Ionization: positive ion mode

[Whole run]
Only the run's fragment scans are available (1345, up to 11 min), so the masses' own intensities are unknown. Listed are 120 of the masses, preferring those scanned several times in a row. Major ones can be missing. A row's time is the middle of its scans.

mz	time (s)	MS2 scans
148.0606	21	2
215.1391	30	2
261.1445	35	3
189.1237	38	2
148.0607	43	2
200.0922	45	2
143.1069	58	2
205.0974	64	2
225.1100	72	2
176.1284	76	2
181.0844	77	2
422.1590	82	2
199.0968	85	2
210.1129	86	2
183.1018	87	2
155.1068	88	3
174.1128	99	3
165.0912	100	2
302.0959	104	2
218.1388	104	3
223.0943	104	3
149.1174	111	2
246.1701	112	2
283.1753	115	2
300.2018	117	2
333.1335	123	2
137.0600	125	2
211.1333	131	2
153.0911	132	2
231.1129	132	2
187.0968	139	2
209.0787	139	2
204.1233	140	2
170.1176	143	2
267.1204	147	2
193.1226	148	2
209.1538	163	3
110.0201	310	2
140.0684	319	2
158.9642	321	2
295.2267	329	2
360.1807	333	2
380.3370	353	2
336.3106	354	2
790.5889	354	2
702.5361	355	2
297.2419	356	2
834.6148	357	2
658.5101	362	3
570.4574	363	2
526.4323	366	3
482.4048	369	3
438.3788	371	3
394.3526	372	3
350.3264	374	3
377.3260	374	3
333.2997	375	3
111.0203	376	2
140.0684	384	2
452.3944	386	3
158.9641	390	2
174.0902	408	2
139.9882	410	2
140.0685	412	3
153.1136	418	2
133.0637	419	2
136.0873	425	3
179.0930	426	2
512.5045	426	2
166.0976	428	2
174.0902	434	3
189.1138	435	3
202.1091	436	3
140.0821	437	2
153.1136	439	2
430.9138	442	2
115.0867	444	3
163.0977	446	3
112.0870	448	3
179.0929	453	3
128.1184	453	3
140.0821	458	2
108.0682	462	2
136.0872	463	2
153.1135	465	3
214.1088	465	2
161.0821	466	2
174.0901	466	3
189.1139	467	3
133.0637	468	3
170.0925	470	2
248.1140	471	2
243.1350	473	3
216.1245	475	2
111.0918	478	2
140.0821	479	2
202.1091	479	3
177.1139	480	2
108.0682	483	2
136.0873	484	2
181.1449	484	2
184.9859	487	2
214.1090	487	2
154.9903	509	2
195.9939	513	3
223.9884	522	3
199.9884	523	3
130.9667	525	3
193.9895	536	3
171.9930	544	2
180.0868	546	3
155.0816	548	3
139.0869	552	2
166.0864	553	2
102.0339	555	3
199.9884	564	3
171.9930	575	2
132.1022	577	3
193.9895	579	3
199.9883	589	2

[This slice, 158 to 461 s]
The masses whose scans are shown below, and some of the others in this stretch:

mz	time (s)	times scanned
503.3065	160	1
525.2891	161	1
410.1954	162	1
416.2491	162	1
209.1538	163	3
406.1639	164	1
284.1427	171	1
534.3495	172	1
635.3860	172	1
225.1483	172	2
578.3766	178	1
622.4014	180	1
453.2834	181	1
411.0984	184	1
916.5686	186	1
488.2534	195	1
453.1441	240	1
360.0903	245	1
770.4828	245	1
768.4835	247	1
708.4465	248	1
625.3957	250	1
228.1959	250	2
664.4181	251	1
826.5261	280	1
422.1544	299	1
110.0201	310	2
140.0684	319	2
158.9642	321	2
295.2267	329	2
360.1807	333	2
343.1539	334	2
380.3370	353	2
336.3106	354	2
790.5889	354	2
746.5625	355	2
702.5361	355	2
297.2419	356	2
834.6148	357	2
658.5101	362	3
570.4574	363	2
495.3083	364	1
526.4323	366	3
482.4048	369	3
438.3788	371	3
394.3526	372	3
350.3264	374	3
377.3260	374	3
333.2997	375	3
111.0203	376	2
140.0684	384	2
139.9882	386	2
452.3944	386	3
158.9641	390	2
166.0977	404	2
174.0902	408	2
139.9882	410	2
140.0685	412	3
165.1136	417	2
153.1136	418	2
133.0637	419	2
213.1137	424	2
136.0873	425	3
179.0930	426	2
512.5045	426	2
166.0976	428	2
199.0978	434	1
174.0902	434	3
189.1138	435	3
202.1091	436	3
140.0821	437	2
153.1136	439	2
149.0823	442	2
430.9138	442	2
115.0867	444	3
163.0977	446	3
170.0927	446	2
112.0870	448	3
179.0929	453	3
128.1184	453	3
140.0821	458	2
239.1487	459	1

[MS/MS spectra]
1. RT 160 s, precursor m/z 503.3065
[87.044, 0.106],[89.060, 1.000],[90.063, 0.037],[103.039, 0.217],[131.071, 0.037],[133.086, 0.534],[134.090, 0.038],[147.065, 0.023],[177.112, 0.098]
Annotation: [M+H]+, C22H46O12, OCCOCCOCCOCCOCCOCCOCCOCCOCCOCCOCCO, undecaethylene glycol [level 2]. (Organic oxygen compounds / Organooxygen compounds).
Peaks:
177.112 = C8H17O4+
133.086 = C6H13O3+
131.071 = C6H11O3+
89.060 = C4H9O2+
87.044 = C4H7O2+

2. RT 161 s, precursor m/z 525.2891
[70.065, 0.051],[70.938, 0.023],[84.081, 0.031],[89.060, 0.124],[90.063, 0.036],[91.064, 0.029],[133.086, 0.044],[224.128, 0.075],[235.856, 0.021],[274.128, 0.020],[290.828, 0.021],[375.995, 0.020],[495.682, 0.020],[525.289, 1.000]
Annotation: Elutes with scan 1, and together they fit one molecule, C22H46O12, as [M+H]+ there and [M+Na]+ here. Going by this scan only: Small ions: 133.086 C6H13O3+, 89.060 C4H9O2+, 84.081 C5H10N+, 70.065 C4H8N+. No formula scored well. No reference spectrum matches.

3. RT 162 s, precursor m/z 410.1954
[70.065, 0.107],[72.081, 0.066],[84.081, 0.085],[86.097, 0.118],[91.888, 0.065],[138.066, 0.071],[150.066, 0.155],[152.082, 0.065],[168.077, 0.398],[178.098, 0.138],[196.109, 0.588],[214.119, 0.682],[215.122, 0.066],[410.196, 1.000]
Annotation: Small ions: 168.077 C7H10N3O2+, 152.082 C7H10N3O+, 138.066 C6H8N3O+, 86.097 C5H12N+, 84.081 C5H10N+, 72.081 C4H10N+, 70.065 C4H8N+. Candidate ion formulas, none certain: C16H32N3O7S+, score 0.10. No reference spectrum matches.

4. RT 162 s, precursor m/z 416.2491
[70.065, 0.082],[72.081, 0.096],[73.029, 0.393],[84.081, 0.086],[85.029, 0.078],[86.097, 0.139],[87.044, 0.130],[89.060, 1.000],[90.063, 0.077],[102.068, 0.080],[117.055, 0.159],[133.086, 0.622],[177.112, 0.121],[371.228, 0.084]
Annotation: Candidate ion formulas, none certain: C17H38NO10+, score 0.54. If C17H38NO10+: fragments: 371.228 C16H35O9+, 177.112 C8H17O4+, 133.086 C6H13O3+, 117.055 C5H9O3+, 89.060 C4H9O2+, 87.044 C4H7O2+, 85.029 C4H5O2+, 73.029 C3H5O2+. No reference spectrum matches.

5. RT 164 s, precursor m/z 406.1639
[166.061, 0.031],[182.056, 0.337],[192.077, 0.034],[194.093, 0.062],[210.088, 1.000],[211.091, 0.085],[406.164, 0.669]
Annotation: Ion formula probably C19H25ClN5O3+. Estimated probability 0.57.
Peaks:
406.164 = precursor
210.088 = C9H12N3O3+
194.093 = C9H12N3O2+
182.056 = C7H8N3O3+

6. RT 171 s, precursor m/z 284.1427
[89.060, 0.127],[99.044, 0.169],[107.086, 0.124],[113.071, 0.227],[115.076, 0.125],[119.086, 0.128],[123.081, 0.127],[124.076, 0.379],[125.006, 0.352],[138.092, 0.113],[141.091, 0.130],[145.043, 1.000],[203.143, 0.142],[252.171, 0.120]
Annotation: Ion formula probably C13H22N3O2S+. A better scan would help confirm this. Estimated probability 0.70.
Peaks:
252.171 = C13H22N3O2+ (S lost)
145.043 = C5H9N2OS+
141.091 = C8H13O2+
138.092 = C8H12NO+
125.006 = C6H5OS+
124.076 = C7H10NO+
123.081 = C8H11O+
119.086 = C9H11+
115.076 = C6H11O2+
113.071 = C5H9N2O+
107.086 = C8H11+
99.044 = C5H7O2+

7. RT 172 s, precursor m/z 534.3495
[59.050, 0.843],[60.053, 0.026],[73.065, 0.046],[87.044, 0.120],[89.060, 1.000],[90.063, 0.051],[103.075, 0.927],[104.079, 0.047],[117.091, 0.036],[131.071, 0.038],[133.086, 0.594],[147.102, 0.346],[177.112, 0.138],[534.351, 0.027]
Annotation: [M+NH4]+ of C23H48O12, probably COCCOCCOCCOCCOCCOCCOCCOCCOCCOCCOCCO. Estimated probability 0.72. Likely class: Organooxygen compounds.
Possible structures for C23H48O12 [M+NH4]+ (probability):
COCCOCCOCCOCCOCCOCCOCCOCCOCCOCCOCCO 0.72
none of these 0.28
Peaks:
534.351 = precursor
177.112 = C8H17O4+
147.102 = C7H15O3+
133.086 = C6H13O3+
103.075 = C5H11O2+
89.060 = C4H9O2+
87.044 = C4H7O2+
73.065 = C4H9O+
59.050 = C3H7O+

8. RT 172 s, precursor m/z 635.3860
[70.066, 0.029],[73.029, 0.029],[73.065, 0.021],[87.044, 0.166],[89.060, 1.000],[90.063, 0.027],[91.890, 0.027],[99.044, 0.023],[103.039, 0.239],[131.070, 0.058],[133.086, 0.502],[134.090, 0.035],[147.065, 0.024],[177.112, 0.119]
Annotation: [M+H]+ of C28H58O15, probably HO-PEG14-OH, OCCOCCOCCOCCOCCOCCOCCOCCOCCOCCOCCOCCOCCOCCO. Estimated probability 0.80. Likely class: Organooxygen compounds.
Possible structures for C28H58O15 [M+H]+ (probability):
HO-PEG14-OH, OCCOCCOCCOCCOCCOCCOCCOCCOCCOCCOCCOCCOCCOCCO 0.80
none of these 0.20
Peaks:
177.112 = C8H17O4+
133.086 = C6H13O3+
131.070 = C6H11O3+
103.039 = C4H7O3+
89.060 = C4H9O2+
87.044 = C4H7O2+

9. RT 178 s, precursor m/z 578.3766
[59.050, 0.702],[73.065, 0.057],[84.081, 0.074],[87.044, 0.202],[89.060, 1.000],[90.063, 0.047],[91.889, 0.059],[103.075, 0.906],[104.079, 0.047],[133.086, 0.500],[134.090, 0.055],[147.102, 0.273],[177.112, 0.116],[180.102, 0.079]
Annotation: [M+NH4]+ of C25H52O13, probably COCCOCCOCCOCCOCCOCCOCCOCCOCCOCCOCCOCCO. Estimated probability 0.72. Likely class: Organooxygen compounds.
Possible structures for C25H52O13 [M+NH4]+ (probability):
COCCOCCOCCOCCOCCOCCOCCOCCOCCOCCOCCOCCO 0.72
none of these 0.28
Peaks:
180.102 = C10H14NO2+
177.112 = C8H17O4+
147.102 = C7H15O3+
133.086 = C6H13O3+
103.075 = C5H11O2+
89.060 = C4H9O2+
87.044 = C4H7O2+
73.065 = C4H9O+
59.050 = C3H7O+

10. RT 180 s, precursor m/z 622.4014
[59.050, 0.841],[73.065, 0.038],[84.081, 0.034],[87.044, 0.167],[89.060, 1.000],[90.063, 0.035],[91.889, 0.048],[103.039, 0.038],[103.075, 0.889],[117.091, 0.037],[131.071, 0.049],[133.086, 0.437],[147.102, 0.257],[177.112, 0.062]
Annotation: Tentatively COCCOCCOCCOCCOCCOCCOCCOCCOCCOCCOCCOCCOCCO (C27H56O14, [M+NH4]+). Estimated probability 0.65. Likely class: Organooxygen compounds.
Possible structures for C27H56O14 [M+NH4]+ (probability):
COCCOCCOCCOCCOCCOCCOCCOCCOCCOCCOCCOCCOCCO 0.65
none of these 0.35
Peaks:
177.112 = C8H17O4+
147.102 = C7H15O3+
133.086 = C6H13O3+
131.071 = C6H11O3+
103.075 = C5H11O2+
89.060 = C4H9O2+
87.044 = C4H7O2+
59.050 = C3H7O+

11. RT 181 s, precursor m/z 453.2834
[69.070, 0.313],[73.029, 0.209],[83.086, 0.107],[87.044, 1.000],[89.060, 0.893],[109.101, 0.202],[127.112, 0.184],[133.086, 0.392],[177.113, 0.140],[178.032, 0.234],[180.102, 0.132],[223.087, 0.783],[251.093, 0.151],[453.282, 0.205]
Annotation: Small ions: 133.086 C6H13O3+, 127.112 C8H15O+, 109.101 C8H13+, 89.060 C4H9O2+, 87.044 C4H7O2+, 83.086 C6H11+, 73.029 C3H5O2+, 69.070 C5H9+. No formula scored well. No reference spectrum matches.

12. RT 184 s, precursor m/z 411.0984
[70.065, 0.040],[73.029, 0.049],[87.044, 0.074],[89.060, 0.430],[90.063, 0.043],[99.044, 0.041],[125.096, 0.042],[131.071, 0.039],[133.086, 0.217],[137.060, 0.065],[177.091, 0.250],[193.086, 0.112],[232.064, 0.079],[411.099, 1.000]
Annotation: Small ions: 137.060 C8H9O2+, 133.086 C6H13O3+, 131.071 C6H11O3+, 125.096 C8H13O+, 99.044 C5H7O2+, 89.060 C4H9O2+, 87.044 C4H7O2+, 73.029 C3H5O2+, 70.065 C4H8N+. Candidate ion formulas, none certain: C24H15N2O5+, score 0.12. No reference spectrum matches.

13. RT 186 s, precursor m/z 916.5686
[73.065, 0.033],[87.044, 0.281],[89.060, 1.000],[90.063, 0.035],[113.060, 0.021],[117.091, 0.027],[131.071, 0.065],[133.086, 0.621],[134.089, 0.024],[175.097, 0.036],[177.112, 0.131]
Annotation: [M+NH4]+ of C40H82O21, probably OCCOCCOCCOCCOCCOCCOCCOCCOCCOCCOCCOCCOCCOCCOCCOCCOCCOCCOCCOCCO. Estimated probability 0.77. Likely class: Organooxygen compounds.
Possible structures for C40H82O21 [M+NH4]+ (probability):
OCCOCCOCCOCCOCCOCCOCCOCCOCCOCCOCCOCCOCCOCCOCCOCCOCCOCCOCCOCCO 0.77
none of these 0.23
Peaks:
177.112 = C8H17O4+
133.086 = C6H13O3+
131.071 = C6H11O3+
89.060 = C4H9O2+
87.044 = C4H7O2+

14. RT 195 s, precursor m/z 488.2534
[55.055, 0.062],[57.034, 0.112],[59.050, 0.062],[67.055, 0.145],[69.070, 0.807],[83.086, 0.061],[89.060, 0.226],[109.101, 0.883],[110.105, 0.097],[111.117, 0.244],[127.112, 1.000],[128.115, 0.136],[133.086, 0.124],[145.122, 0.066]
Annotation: Small ions: 145.122 C8H17O2+, 133.086 C6H13O3+, 127.112 C8H15O+, 111.117 C8H15+, 109.101 C8H13+, 89.060 C4H9O2+, 83.086 C6H11+, 69.070 C5H9+, 67.055 C5H7+, 59.050 C3H7O+, 57.034 C3H5O+, 55.055 C4H7+. Candidate ion formulas, none certain: C20H44NO8P2+, score 0.35. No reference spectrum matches.

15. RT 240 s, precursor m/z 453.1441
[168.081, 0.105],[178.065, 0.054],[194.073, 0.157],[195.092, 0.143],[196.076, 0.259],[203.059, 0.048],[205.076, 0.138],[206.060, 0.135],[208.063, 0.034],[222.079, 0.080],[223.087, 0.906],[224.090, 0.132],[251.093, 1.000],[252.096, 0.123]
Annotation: Ion C22H22ClN6O3+, likely [M+H]+ of C22H21ClN6O3; structure open. Estimated probability 0.94. Likely class: Benzene and substituted derivatives.
Possible structures for C22H21ClN6O3 [M+H]+ (probability):
CCCCc1nc(Cl)c(C(=O)O)n1Cc1ccc(-c2ccccc2-c2nn[nH]n2)c(O)c1 (in silico) 0.09
CCCCc1nc(Cl)c(C(=O)O)n1Cc1ccc(-c2ccc(O)cc2-c2nn[nH]n2)cc1 0.08
CCCCc1nc(Cl)c(C(=O)O)n1Cc1ccc(-c2cc(O)ccc2-c2nn[nH]n2)cc1 (in silico) 0.04
none of these 0.79
Peaks:
251.093 = C14H11N4O+
223.087 = C14H11N2O+
222.079 = C11H13ClN3+
206.060 = C14H8NO+
205.076 = C14H9N2+
203.059 = C8H12ClN2O2+
196.076 = C13H10NO+
195.092 = C13H11N2+
194.073 = C11H13ClN+
178.065 = C13H8N+
168.081 = C12H10N+

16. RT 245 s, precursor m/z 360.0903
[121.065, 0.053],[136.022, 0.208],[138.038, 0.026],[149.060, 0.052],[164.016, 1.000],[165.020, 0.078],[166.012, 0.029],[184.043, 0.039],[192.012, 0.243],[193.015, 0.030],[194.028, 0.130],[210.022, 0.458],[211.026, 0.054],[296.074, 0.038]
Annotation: Tentatively COc1ccc(C2Sc3ccccc3N(CC(=O)O)C(=O)C2O)cc1 (C18H17NO5S, [M+H]+). Estimated probability 0.68. Likely class: Benzothiazepines.
Possible structures for C18H17NO5S [M+H]+ (probability):
COc1ccc(C2Sc3ccccc3N(CC(=O)O)C(=O)C2O)cc1 0.68
none of these 0.32
Peaks:
210.022 = C9H8NO3S+
194.028 = C9H8NO2S+
192.012 = C9H6NO2S+
164.016 = C8H6NOS+
149.060 = C9H9O2+
136.022 = C7H6NS+
121.065 = C8H9O+

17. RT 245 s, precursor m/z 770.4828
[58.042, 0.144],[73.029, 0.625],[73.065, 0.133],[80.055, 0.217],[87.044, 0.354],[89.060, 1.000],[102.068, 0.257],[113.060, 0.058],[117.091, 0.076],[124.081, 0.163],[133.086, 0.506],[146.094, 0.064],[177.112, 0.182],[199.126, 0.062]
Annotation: Small ions: 133.086 C6H13O3+, 117.091 C6H13O2+, 113.060 C6H9O2+, 89.060 C4H9O2+, 87.044 C4H7O2+, 73.065 C4H9O+, 73.029 C3H5O2+. No formula scored well. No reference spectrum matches.

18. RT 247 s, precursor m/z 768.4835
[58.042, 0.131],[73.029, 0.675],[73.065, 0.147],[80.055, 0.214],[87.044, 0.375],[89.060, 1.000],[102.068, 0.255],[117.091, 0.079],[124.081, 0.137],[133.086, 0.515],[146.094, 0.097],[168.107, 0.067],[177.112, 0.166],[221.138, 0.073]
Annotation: Small ions: 133.086 C6H13O3+, 117.091 C6H13O2+, 89.060 C4H9O2+, 87.044 C4H7O2+, 73.065 C4H9O+, 73.029 C3H5O2+. No formula scored well. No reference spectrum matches.

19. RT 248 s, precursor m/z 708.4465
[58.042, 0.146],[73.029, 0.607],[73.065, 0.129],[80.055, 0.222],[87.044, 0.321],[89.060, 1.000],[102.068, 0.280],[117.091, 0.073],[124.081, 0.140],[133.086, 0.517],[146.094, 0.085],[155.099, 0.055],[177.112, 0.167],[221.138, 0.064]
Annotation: Small ions: 133.086 C6H13O3+, 117.091 C6H13O2+, 89.060 C4H9O2+, 87.044 C4H7O2+, 73.065 C4H9O+, 73.029 C3H5O2+. No formula scored well. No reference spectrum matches.

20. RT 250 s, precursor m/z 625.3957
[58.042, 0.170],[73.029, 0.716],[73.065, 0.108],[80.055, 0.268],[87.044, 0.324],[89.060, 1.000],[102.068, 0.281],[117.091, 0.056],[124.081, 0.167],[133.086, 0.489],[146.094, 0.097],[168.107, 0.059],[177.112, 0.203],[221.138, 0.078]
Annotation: Small ions: 133.086 C6H13O3+, 117.091 C6H13O2+, 89.060 C4H9O2+, 87.044 C4H7O2+, 73.065 C4H9O+, 73.029 C3H5O2+. No formula scored well. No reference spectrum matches.

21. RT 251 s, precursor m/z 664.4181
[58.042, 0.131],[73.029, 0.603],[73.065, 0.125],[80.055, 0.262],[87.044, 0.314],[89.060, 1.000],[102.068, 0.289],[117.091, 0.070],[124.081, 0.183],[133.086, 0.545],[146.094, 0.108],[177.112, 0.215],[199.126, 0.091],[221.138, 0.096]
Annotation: Candidate ion formulas, none certain: C33H63NO10P+, score 0.66. If C33H63NO10P+: fragment formulas: 221.138 C10H21O5+, 177.112 C8H17O4+, 133.086 C6H13O3+, 117.091 C6H13O2+, 89.060 C4H9O2+, 87.044 C4H7O2+, 73.065 C4H9O+, 73.029 C3H5O2+. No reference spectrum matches.

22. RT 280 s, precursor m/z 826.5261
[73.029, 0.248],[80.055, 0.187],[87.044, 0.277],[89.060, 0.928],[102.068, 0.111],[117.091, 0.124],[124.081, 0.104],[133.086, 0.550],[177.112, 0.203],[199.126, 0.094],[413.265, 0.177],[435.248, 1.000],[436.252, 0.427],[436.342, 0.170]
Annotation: Small ions: 133.086 C6H13O3+, 117.091 C6H13O2+, 89.060 C4H9O2+, 87.044 C4H7O2+, 73.029 C3H5O2+. No formula scored well. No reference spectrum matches.

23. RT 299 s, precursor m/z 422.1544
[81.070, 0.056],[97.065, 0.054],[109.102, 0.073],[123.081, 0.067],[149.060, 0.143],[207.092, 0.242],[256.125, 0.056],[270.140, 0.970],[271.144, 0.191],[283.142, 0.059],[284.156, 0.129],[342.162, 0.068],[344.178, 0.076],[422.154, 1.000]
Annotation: Ion formula probably C20H25FN3O4S+. Estimated probability 0.65.
Possible structures for C20H24FN3O4S [M+H]+ (probability):
CC(C)c1nc(N(C)S(C)(=O)=O)nc(-c2ccc(F)cc2)c1C=CC1OCCO1 0.19
CCOC(=O)C=Cc1c(-c2ccc(F)cc2)nc(N(C)S(C)(=O)=O)nc1C(C)C 0.07
none of these 0.74
Peaks:
422.154 = precursor
344.178 = C19H23FN3O2+ (CH2O2S lost)
342.162 = C19H21FN3O2+ (CH4O2S lost)
284.156 = C17H19FN3+
270.140 = C16H17FN3+
256.125 = C15H15FN3+
207.092 = C14H11N2+
149.060 = C9H9O2+
123.081 = C8H11O+
109.102 = C8H13+
97.065 = C6H9O+
81.070 = C6H9+

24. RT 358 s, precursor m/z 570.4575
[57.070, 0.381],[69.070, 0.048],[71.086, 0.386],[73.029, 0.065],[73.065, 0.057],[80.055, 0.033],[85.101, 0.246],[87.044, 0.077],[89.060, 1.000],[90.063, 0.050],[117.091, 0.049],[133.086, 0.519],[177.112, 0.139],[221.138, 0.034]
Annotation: [M+NH4]+ of C29H60O9; a weak lead is CCCCCCCCCCCCCOCCOCCOCCOCCOCCOCCOCCOCCO or something close to it. Estimated probability 0.52. Likely class: Organooxygen compounds.
Possible structures for C29H60O9 [M+NH4]+ (probability):
CCCCCCCCCCCCCOCCOCCOCCOCCOCCOCCOCCOCCO 0.41
CC(C)CCCCCCCCCCOCCOCCOCCOCCOCCOCCOCCOCCO 0.10
none of these 0.49
Peaks:
177.112 = C8H17O4+
133.086 = C6H13O3+
117.091 = C6H13O2+
89.060 = C4H9O2+
87.044 = C4H7O2+
85.101 = C6H13+
73.065 = C4H9O+
73.029 = C3H5O2+
71.086 = C5H11+
69.070 = C5H9+
57.070 = C4H9+

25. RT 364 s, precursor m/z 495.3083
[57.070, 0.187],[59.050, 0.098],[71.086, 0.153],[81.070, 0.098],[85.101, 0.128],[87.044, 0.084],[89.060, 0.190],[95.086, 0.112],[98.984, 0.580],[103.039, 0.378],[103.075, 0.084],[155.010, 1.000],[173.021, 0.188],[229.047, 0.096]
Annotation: Ion formula probably C24H48O8P+. Estimated probability 0.78. Likely class: Glycerophospholipids.
Peaks:
229.047 = C6H14O7P+
173.021 = C3H10O6P+
155.010 = C3H8O5P+
103.075 = C5H11O2+
103.039 = C4H7O3+
98.984 = H4O4P+
95.086 = C7H11+
89.060 = C4H9O2+
87.044 = C4H7O2+
85.101 = C6H13+
81.070 = C6H9+
71.086 = C5H11+
59.050 = C3H7O+
57.070 = C4H9+

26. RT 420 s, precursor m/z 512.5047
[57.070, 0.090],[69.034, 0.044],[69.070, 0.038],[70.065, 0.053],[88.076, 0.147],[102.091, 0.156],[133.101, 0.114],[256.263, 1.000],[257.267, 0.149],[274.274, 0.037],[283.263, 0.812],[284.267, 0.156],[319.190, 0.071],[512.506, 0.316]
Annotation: Ion formula probably C32H66NO3+. A better scan would help confirm this. Estimated probability 0.67.
Peaks:
512.506 = precursor
283.263 = C18H35O2+
256.263 = C16H34NO+
133.101 = C10H13+
102.091 = C5H12NO+
88.076 = C4H10NO+
70.065 = C4H8N+
69.034 = C4H5O+
57.070 = C4H9+

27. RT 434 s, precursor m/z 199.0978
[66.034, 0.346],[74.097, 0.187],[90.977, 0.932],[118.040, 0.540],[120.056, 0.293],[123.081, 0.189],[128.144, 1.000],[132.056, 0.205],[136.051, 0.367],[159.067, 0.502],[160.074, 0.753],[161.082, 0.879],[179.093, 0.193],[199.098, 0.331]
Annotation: Small ions: 159.067 C8H7N4+, 132.056 C7H6N3+, 123.081 C8H11O+, 120.056 C6H6N3+, 118.040 C6H4N3+, 66.034 C4H4N+. No formula scored well. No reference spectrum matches.

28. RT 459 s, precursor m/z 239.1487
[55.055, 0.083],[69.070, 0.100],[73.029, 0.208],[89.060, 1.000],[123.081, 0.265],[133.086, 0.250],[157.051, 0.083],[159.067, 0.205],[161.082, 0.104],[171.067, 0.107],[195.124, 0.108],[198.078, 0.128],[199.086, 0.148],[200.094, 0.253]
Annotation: Tentatively pentaethylene glycol, OCCOCCOCCOCCOCCO (C10H22O6, [M+H]+). Estimated probability 0.60.
Possible structures for C10H22O6 [M+H]+ (probability):
pentaethylene glycol, OCCOCCOCCOCCOCCO 0.60
none of these 0.40
Peaks:
195.124 = C8H19O5+ (C2H4O lost)
133.086 = C6H13O3+
123.081 = C8H11O+
89.060 = C4H9O2+
73.029 = C3H5O2+
69.070 = C5H9+
55.055 = C4H7+

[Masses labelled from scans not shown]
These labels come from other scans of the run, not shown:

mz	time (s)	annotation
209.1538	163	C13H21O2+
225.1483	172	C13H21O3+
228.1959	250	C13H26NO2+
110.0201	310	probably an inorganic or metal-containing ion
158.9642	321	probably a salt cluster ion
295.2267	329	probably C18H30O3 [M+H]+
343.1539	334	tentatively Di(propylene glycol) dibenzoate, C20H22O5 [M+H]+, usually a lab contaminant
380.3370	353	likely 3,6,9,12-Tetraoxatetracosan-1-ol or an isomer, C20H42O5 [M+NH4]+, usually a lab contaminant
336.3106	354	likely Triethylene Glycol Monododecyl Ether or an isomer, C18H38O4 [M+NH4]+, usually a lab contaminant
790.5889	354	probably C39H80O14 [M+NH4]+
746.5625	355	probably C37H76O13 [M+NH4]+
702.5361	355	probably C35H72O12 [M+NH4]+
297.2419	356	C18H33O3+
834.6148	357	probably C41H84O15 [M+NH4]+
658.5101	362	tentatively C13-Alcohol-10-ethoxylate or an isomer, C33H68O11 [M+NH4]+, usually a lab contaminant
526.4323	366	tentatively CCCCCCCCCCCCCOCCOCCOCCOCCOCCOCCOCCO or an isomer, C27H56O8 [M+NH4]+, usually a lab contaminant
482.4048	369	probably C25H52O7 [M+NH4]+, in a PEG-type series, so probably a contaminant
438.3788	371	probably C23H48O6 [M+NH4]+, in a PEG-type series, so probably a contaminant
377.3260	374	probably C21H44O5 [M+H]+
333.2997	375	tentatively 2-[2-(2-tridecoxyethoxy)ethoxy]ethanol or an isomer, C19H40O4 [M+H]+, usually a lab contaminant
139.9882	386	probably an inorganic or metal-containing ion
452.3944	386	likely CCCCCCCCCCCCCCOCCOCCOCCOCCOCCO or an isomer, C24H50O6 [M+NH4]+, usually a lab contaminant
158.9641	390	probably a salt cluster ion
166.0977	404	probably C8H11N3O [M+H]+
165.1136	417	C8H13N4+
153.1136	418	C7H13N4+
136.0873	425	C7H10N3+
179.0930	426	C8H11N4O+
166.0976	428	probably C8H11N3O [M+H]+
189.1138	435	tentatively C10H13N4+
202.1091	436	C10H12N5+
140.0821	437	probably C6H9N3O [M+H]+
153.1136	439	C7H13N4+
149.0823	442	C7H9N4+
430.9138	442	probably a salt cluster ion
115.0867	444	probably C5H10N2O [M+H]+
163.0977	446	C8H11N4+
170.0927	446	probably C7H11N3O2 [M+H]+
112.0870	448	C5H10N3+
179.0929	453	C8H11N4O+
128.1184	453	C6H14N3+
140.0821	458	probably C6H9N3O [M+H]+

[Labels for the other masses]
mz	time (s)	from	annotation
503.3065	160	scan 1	putatively undecaethylene glycol, C22H46O12 [M+H]+, usually a lab contaminant
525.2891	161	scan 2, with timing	probably [M+Na]+ of the molecule that gives 503.3065 (putatively undecaethylene glycol), usually a lab contaminant
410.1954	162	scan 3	unlabelled
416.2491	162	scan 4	unlabelled
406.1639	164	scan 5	tentatively C19H25ClN5O3+
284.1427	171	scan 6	tentatively C13H22N3O2S+
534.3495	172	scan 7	likely COCCOCCOCCOCCOCCOCCOCCOCCOCCOCCOCCO, C23H48O12 [M+NH4]+, usually a lab contaminant
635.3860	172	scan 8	likely HO-PEG14-OH, C28H58O15 [M+H]+, usually a lab contaminant
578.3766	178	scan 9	likely COCCOCCOCCOCCOCCOCCOCCOCCOCCOCCOCCOCCO, C25H52O13 [M+NH4]+, usually a lab contaminant
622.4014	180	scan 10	tentatively COCCOCCOCCOCCOCCOCCOCCOCCOCCOCCOCCOCCOCCO, C27H56O14 [M+NH4]+, usually a lab contaminant
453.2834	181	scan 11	unlabelled
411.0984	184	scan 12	unlabelled
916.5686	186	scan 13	likely OCCOCCOCCOCCOCCOCCOCCOCCOCCOCCOCCOCCOCCOCCOCCOCCOCCOCCOCCOCCO, C40H82O21 [M+NH4]+, usually a lab contaminant
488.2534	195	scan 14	unlabelled
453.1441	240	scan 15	probably C22H21ClN6O3 [M+H]+
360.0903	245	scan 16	tentatively COc1ccc(C2Sc3ccccc3N(CC(=O)O)C(=O)C2O)cc1, C18H17NO5S [M+H]+
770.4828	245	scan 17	unlabelled
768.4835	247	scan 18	unlabelled
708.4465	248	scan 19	unlabelled
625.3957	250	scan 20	unlabelled
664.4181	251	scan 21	unlabelled
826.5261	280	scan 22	unlabelled
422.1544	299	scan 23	tentatively C20H25FN3O4S+
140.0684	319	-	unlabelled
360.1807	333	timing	probably [M+NH4]+ of the molecule that gives 343.1539 (tentatively Di(propylene glycol) dibenzoate), usually a lab contaminant
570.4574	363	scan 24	tentatively CCCCCCCCCCCCCOCCOCCOCCOCCOCCOCCOCCOCCO or an isomer, C29H60O9 [M+NH4]+, usually a lab contaminant
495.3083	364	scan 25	tentatively C24H48O8P+
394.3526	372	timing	probably [M+NH4]+ of the molecule that gives 377.3260 (C21H44O5)
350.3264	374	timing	probably [M+NH4]+ of the molecule that gives 333.2997 (tentatively 2-[2-(2-tridecoxyethoxy)ethoxy]ethanol or an isomer), usually a lab contaminant
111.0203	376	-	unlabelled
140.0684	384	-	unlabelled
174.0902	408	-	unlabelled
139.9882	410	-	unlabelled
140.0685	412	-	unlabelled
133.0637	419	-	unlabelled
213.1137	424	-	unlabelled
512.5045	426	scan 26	tentatively C32H66NO3+
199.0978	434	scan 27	unlabelled
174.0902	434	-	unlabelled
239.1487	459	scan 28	tentatively pentaethylene glycol, C10H22O6 [M+H]+, usually a lab contaminant

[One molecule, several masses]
- At 160 s, 2 masses probably come from one molecule, putatively undecaethylene glycol (C22H46O12), usually a lab contaminant: 503.3065 [M+H]+ and 525.2891 [M+Na]+.
- At 334 s, 2 masses probably come from one molecule, tentatively Di(propylene glycol) dibenzoate (C20H22O5), usually a lab contaminant: 343.1539 [M+H]+ and 360.1807 [M+NH4]+.
- At 374 s, 2 masses probably come from one molecule, C21H44O5: 377.3260 [M+H]+ and 394.3526 [M+NH4]+.
- At 375 s, 2 masses probably come from one molecule, tentatively 2-[2-(2-tridecoxyethoxy)ethoxy]ethanol or an isomer (C19H40O4), usually a lab contaminant: 333.2997 [M+H]+ and 350.3264 [M+NH4]+.